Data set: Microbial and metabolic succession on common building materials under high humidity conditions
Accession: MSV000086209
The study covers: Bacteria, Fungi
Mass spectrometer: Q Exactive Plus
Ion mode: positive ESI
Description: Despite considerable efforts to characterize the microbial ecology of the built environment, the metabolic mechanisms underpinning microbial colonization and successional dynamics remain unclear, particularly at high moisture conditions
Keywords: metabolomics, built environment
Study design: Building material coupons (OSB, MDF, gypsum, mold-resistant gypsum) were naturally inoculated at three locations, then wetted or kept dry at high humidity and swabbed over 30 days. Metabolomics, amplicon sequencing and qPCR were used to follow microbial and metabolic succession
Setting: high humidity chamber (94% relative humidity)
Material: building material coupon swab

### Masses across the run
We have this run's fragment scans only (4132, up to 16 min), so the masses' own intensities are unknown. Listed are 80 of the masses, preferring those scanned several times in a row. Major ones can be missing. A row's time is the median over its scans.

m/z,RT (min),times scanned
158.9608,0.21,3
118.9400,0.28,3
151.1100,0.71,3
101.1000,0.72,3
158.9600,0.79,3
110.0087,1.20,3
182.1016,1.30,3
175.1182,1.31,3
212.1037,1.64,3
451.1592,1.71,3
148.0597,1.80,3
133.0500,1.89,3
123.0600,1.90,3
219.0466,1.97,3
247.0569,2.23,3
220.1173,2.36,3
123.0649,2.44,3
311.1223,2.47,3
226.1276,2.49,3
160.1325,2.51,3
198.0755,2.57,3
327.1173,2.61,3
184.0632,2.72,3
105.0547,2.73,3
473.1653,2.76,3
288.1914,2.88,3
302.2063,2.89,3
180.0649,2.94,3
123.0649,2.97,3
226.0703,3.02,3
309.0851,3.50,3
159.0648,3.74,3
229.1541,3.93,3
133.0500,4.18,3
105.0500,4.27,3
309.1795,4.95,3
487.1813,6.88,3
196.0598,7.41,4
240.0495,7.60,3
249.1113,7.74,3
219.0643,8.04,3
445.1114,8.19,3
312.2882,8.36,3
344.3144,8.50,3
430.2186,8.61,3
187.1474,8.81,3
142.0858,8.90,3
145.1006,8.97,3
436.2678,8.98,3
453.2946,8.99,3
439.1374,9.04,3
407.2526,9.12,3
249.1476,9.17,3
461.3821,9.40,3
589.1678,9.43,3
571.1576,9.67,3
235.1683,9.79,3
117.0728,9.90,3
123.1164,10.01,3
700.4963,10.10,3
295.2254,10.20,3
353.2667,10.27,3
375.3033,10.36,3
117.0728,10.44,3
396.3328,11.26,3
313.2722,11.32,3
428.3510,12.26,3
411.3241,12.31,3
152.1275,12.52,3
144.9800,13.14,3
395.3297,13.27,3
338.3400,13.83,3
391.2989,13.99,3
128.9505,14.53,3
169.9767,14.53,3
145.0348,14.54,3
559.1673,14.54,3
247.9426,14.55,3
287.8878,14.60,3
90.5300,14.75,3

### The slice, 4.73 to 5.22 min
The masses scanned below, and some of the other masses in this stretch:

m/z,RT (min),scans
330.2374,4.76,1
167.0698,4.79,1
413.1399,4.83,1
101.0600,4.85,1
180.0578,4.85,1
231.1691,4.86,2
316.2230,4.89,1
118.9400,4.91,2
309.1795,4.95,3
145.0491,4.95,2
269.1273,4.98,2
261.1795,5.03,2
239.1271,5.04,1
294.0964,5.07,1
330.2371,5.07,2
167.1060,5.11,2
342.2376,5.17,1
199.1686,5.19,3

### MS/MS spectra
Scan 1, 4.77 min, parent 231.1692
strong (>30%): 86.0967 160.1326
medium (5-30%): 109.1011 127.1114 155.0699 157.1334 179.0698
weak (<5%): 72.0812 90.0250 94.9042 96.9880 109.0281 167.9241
Ion C11H23N2O3+, likely [M+H]+ of C11H22N2O3; structure open. (p = 0.97).
Annotated peaks: 86.0967 C5H12N+; 109.1011 C8H13+; 127.1114 C8H15O+; 157.1334 C8H17N2O+ (C3H6O2 lost); 160.1326 C8H18NO2+ (C3H5NO lost)

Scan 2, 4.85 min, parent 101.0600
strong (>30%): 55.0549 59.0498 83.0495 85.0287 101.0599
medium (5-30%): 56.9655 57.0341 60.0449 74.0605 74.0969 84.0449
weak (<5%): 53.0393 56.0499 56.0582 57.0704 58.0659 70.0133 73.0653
Ion C5H9O2+, likely [M+H]+ of C5H8O2; structure open. (p = 0.97).
Annotated peaks: 53.0393 C4H5+ (CH4O2 lost); 55.0549 C4H7+ (CH2O2 lost); 57.0341 C3H5O+ (C2H4O lost); 57.0704 C4H9+ (CO2 lost); 59.0498 C3H7O+ (C2H2O lost); 83.0495 C5H7O+ (H2O lost); 85.0287 C4H5O2+ (CH4 lost); 101.0599 C5H9O2+ precursor
Candidates for C5H8O2 [M+H]+, with the chance of each: Acetylacetone, CC(=O)CC(C)=O: 0.35; 4-Oxopentanal, CC(=O)CCC=O: 0.10; Glutaraldehyde, O=CCCCC=O: 0.09; not listed: 0.46

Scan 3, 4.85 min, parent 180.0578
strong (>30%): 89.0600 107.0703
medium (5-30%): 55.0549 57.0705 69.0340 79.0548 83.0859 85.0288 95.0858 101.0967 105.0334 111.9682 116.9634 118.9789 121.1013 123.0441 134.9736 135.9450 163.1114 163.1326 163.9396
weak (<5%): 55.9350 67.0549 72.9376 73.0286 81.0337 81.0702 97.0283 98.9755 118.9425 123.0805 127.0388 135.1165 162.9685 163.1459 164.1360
Small ions: 107.0703 C4H11O3+, 79.0548 C6H7+. Formula: undetermined. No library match.

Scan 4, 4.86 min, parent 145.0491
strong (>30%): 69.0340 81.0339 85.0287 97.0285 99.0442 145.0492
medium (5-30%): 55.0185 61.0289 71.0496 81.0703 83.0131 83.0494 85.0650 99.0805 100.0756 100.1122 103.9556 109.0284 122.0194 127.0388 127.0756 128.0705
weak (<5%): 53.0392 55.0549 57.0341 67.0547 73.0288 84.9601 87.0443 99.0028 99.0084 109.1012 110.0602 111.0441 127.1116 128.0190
Ion formula C6H9O4+; adduct and structure open. (p = 1.00).
Annotated peaks: 55.0185 C3H3O+ (C3H6O3 lost); 57.0341 C3H5O+ (C3H4O3 lost); 61.0289 C2H5O2+ (C4H4O2 lost); 67.0547 C5H7+ (CH2O4 lost); 69.0340 C4H5O+ (C2H4O3 lost); 71.0496 C4H7O+ (C2H2O3 lost); 73.0288 C3H5O2+ (C3H4O2 lost); 81.0339 C5H5O+ (CH2O2 + H2O lost); 83.0131 C4H3O2+ (C2H6O2 lost); 83.0494 C5H7O+ (CH2O3 lost); 85.0287 C4H5O2+ (C2H4O2 lost); 97.0285 C5H5O2+ (CH4O2 lost); 99.0442 C5H7O2+ (CH2O2 lost); 109.0284 C6H5O2+ (2 H2O lost); 127.0388 C6H7O3+ (H2O lost); 145.0492 C6H9O4+ precursor

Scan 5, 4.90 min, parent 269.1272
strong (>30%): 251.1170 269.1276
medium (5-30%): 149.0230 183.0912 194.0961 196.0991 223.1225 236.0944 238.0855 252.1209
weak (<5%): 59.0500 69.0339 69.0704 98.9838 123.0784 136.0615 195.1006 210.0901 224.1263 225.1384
Ion C16H17N2O2+, likely [M+H]+ of C16H16N2O2; structure open. (p = 0.85).
Annotated peaks: 183.0912 C12H11N2+ (C4H6O2 lost); 194.0961 C14H12N+ (C2H5NO2 lost); 196.0991 C13H12N2+•; 223.1225 C15H15N2+ (CH2O2 lost); 225.1384 C15H17N2+ (CO2 lost); 236.0944 C15H12N2O+•; 238.0855 C15H12NO2+ (CH5N lost); 251.1170 C16H15N2O+ (H2O lost); 269.1276 C16H17N2O2+ precursor
Candidates for C16H16N2O2 [M+H]+, with the chance of each: Rugulovasine B, CNC1Cc2c[nH]c3cccc(c23)C12C=C(C)C(=O)O2: 0.48; CC1=CC2(O)c3cccc4[nH]cc(c34)CC2N(C)C1=O: 0.17; not listed: 0.35

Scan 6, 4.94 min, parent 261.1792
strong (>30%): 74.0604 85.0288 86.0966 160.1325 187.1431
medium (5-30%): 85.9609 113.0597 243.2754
Ion C12H25N2O4+, likely [M+H]+ of C12H24N2O4; structure open. (p = 0.95).
Annotated peaks: 74.0604 C3H8NO+; 85.0288 C4H5O2+; 86.0966 C5H12N+; 113.0597 C6H9O2+; 160.1325 C8H18NO2+; 187.1431 C9H19N2O2+ (C3H6O2 lost)

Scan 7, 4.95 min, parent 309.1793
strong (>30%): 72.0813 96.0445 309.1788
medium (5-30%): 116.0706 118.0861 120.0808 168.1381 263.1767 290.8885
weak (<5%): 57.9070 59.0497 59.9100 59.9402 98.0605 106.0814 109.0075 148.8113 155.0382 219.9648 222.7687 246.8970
Best ion formula, uncertain: C16H25N2O4+. (p = 0.86).
Annotated peaks: 59.0497 C3H7O+; 72.0813 C4H10N+; 96.0445 C5H6NO+; 98.0605 C5H8NO+; 116.0706 C5H10NO2+; 118.0861 C5H12NO2+; 120.0808 C8H10N+; 168.1381 C10H18NO+; 309.1788 C16H25N2O4+ precursor

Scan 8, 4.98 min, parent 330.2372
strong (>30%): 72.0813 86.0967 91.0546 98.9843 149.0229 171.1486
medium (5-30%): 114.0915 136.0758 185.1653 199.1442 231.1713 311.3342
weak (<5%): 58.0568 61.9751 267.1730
Ion C16H32N3O4+, likely [M+H]+ of C16H31N3O4; structure open. (p = 0.98).
Annotated peaks: 72.0813 C4H10N+; 86.0967 C5H12N+; 91.0546 C7H7+; 114.0915 C6H12NO+; 136.0758 C8H10NO+; 149.0229 C8H5O3+; 171.1486 C9H19N2O+; 185.1653 C10H21N2O+; 199.1442 C10H19N2O2+

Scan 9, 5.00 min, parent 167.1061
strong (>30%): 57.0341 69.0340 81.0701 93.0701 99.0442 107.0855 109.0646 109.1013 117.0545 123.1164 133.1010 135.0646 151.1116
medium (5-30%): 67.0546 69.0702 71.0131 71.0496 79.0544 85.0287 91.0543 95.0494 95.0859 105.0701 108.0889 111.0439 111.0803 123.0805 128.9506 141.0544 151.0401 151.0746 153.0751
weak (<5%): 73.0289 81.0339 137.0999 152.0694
Ion formula C10H15O2+; adduct and structure open. (p = 0.98).
Annotated peaks: 57.0341 C3H5O+; 67.0546 C5H7+; 69.0340 C4H5O+ (C6H10O lost); 69.0702 C5H9+ (C5H6O2 lost); 71.0131 C3H3O2+ (C7H12 lost); 71.0496 C4H7O+ (C6H8O lost); 73.0289 C3H5O2+ (C7H10 lost); 79.0544 C6H7+ (C4H8O2 lost); 81.0339 C5H5O+ (C5H10O lost); 81.0701 C6H9+ (C4H6O2 lost); 85.0287 C4H5O2+ (C6H10 lost); 91.0543 C7H7+ (C3H8O2 lost); 93.0701 C7H9+ (C3H6O2 lost); 95.0494 C6H7O+ (C4H8O lost); 95.0859 C7H11+ (C3H4O2 lost); 99.0442 C5H7O2+ (C5H8 lost); 105.0701 C8H9+ (C2H6O2 lost); 107.0855 C8H11+ (C2H4O2 lost); 109.0646 C7H9O+ (C3H6O lost); 109.1013 C8H13+ (C2H2O2 lost); 111.0439 C6H7O2+ (C4H8 lost); 111.0803 C7H11O+ (C3H4O lost); 123.0805 C8H11O+ (C2H4O lost); 123.1164 C9H15+ (CO2 lost); 151.0746 C9H11O2+ (CH4 lost)

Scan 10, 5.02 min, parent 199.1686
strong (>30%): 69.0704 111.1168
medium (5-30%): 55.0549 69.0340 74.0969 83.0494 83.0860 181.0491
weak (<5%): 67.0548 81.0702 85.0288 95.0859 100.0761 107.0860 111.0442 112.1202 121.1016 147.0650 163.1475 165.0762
Best ion formula, uncertain: C12H23O2+. (p = 0.84).
Annotated peaks: 55.0549 C4H7+; 69.0340 C4H5O+; 69.0704 C5H9+; 83.0494 C5H7O+; 83.0860 C6H11+; 111.1168 C8H15+ (C4H8O2 lost)

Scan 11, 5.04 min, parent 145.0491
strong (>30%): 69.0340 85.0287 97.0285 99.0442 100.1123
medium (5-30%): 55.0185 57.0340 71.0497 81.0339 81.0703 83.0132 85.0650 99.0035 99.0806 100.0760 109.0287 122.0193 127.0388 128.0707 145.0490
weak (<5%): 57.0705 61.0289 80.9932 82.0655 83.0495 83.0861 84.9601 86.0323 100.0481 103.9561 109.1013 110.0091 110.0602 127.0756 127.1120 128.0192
Ion formula C6H9O4+; adduct and structure open. (p = 0.99).
Annotated peaks: 55.0185 C3H3O+ (C3H6O3 lost); 57.0340 C3H5O+ (C3H4O3 lost); 61.0289 C2H5O2+ (C4H4O2 lost); 69.0340 C4H5O+ (C2H4O3 lost); 71.0497 C4H7O+ (C2H2O3 lost); 81.0339 C5H5O+ (CH2O2 + H2O lost); 83.0132 C4H3O2+ (C2H6O2 lost); 83.0495 C5H7O+ (CH2O3 lost); 85.0287 C4H5O2+ (C2H4O2 lost); 97.0285 C5H5O2+ (CH4O2 lost); 99.0442 C5H7O2+ (CH2O2 lost); 109.0287 C6H5O2+ (2 H2O lost); 127.0388 C6H7O3+ (H2O lost); 145.0490 C6H9O4+ precursor

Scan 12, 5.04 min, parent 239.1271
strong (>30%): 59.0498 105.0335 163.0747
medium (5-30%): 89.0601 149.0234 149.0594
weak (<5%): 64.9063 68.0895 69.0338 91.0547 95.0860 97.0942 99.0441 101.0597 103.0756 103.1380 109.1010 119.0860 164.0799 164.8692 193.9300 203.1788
Ion C13H19O4+, likely [M+H]+ of C13H18O4; structure open. (p = 0.98).
Annotated peaks: 59.0498 C3H7O+; 69.0338 C4H5O+; 89.0601 C4H9O2+; 101.0597 C5H9O2+; 103.0756 C5H11O2+; 105.0335 C7H5O+; 119.0860 C9H11+; 149.0594 C9H9O2+ (C4H10O2 lost); 163.0747 C10H11O2+ (C3H8O2 lost)
Candidates for C13H18O4 [M+H]+, with the chance of each: 2-[2-(2-methoxyethoxy)ethoxy]-1-phenylethanone, COCCOCCOCC(=O)c1ccccc1: 0.14; 1-(2-hydroxypropoxy)propan-2-yl benzoate, CC(O)COCC(C)OC(=O)c1ccccc1: 0.09; not listed: 0.77

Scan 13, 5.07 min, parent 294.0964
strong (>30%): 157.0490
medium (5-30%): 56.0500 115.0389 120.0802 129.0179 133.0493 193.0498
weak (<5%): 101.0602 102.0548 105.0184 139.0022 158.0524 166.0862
Ion C14H16NO6+, likely [M+H]+ of C14H15NO6; structure open. (p = 0.82).
Annotated peaks: 56.0500 C3H6N+; 115.0389 C5H7O3+; 120.0802 C8H10N+; 129.0179 C5H5O4+; 133.0493 C5H9O4+; 157.0490 C7H9O4+; 193.0498 C10H9O4+

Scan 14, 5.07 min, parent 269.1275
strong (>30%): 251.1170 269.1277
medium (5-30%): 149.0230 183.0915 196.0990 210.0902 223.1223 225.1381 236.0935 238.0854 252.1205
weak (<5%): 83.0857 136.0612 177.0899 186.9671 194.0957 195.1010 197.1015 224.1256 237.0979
Ion C16H17N2O2+, likely [M+H]+ of C16H16N2O2; structure open. (p = 0.86).
Annotated peaks: 183.0915 C12H11N2+ (C4H6O2 lost); 194.0957 C14H12N+ (C2H5NO2 lost); 196.0990 C13H12N2+•; 210.0902 C14H12NO+ (C2H5NO lost); 223.1223 C15H15N2+ (CH2O2 lost); 225.1381 C15H17N2+ (CO2 lost); 236.0935 C15H12N2O+•; 238.0854 C15H12NO2+ (CH5N lost); 251.1170 C16H15N2O+ (H2O lost); 269.1277 C16H17N2O2+ precursor
Candidates for C16H16N2O2 [M+H]+, with the chance of each: Rugulovasine B, CNC1Cc2c[nH]c3cccc(c23)C12C=C(C)C(=O)O2: 0.48; CC1=CC2(O)c3cccc4[nH]cc(c34)CC2N(C)C1=O: 0.17; not listed: 0.35

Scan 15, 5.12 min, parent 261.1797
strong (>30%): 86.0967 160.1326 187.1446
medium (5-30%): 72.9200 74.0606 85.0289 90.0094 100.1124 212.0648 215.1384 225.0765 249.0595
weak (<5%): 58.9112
Ion C12H25N2O4+, likely [M+H]+ of C12H24N2O4; structure open. (p = 0.96).
Annotated peaks: 74.0606 C3H8NO+; 85.0289 C4H5O2+; 86.0967 C5H12N+; 100.1124 C6H14N+; 160.1326 C8H18NO2+; 187.1446 C9H19N2O2+ (C3H6O2 lost); 215.1384 C10H19N2O3+ (C2H6O lost)

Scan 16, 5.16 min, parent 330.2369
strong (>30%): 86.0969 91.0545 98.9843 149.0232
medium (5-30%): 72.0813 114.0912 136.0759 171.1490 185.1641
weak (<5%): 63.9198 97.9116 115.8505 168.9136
Ion C16H32N3O4+, likely [M+H]+ of C16H31N3O4; structure open. (p = 0.98).
Annotated peaks: 72.0813 C4H10N+; 86.0969 C5H12N+; 91.0545 C7H7+; 114.0912 C6H12NO+; 136.0759 C8H10NO+; 149.0232 C8H5O3+; 171.1490 C9H19N2O+; 185.1641 C10H21N2O+

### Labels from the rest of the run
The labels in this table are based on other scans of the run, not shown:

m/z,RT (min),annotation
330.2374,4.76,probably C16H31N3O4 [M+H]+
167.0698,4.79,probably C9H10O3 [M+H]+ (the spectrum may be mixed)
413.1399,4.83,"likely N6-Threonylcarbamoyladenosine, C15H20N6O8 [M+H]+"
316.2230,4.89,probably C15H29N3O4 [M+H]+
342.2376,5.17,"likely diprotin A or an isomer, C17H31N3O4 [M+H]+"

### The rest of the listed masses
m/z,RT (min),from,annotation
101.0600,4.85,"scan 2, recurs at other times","probably C5H8O2 [M+H]+ (perhaps background, or a peak's tail)"
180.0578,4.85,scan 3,no label
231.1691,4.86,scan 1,probably C11H22N2O3 [M+H]+
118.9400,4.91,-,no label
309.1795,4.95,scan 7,tentatively C16H25N2O4+
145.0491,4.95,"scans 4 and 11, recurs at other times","C6H9O4+ (perhaps background, or a peak's tail)"
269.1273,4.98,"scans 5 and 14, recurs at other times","probably C16H16N2O2 [M+H]+ (perhaps background, or a peak's tail)"
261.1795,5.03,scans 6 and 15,probably C12H24N2O4 [M+H]+
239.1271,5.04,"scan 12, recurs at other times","probably C13H18O4 [M+H]+ (perhaps background, or a peak's tail)"
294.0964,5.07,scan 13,probably C14H15NO6 [M+H]+
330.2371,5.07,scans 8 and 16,probably C16H31N3O4 [M+H]+
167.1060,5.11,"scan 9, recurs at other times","C10H15O2+ (perhaps background, or a peak's tail)"
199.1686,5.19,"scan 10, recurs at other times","tentatively C12H23O2+ (perhaps background, or a peak's tail)"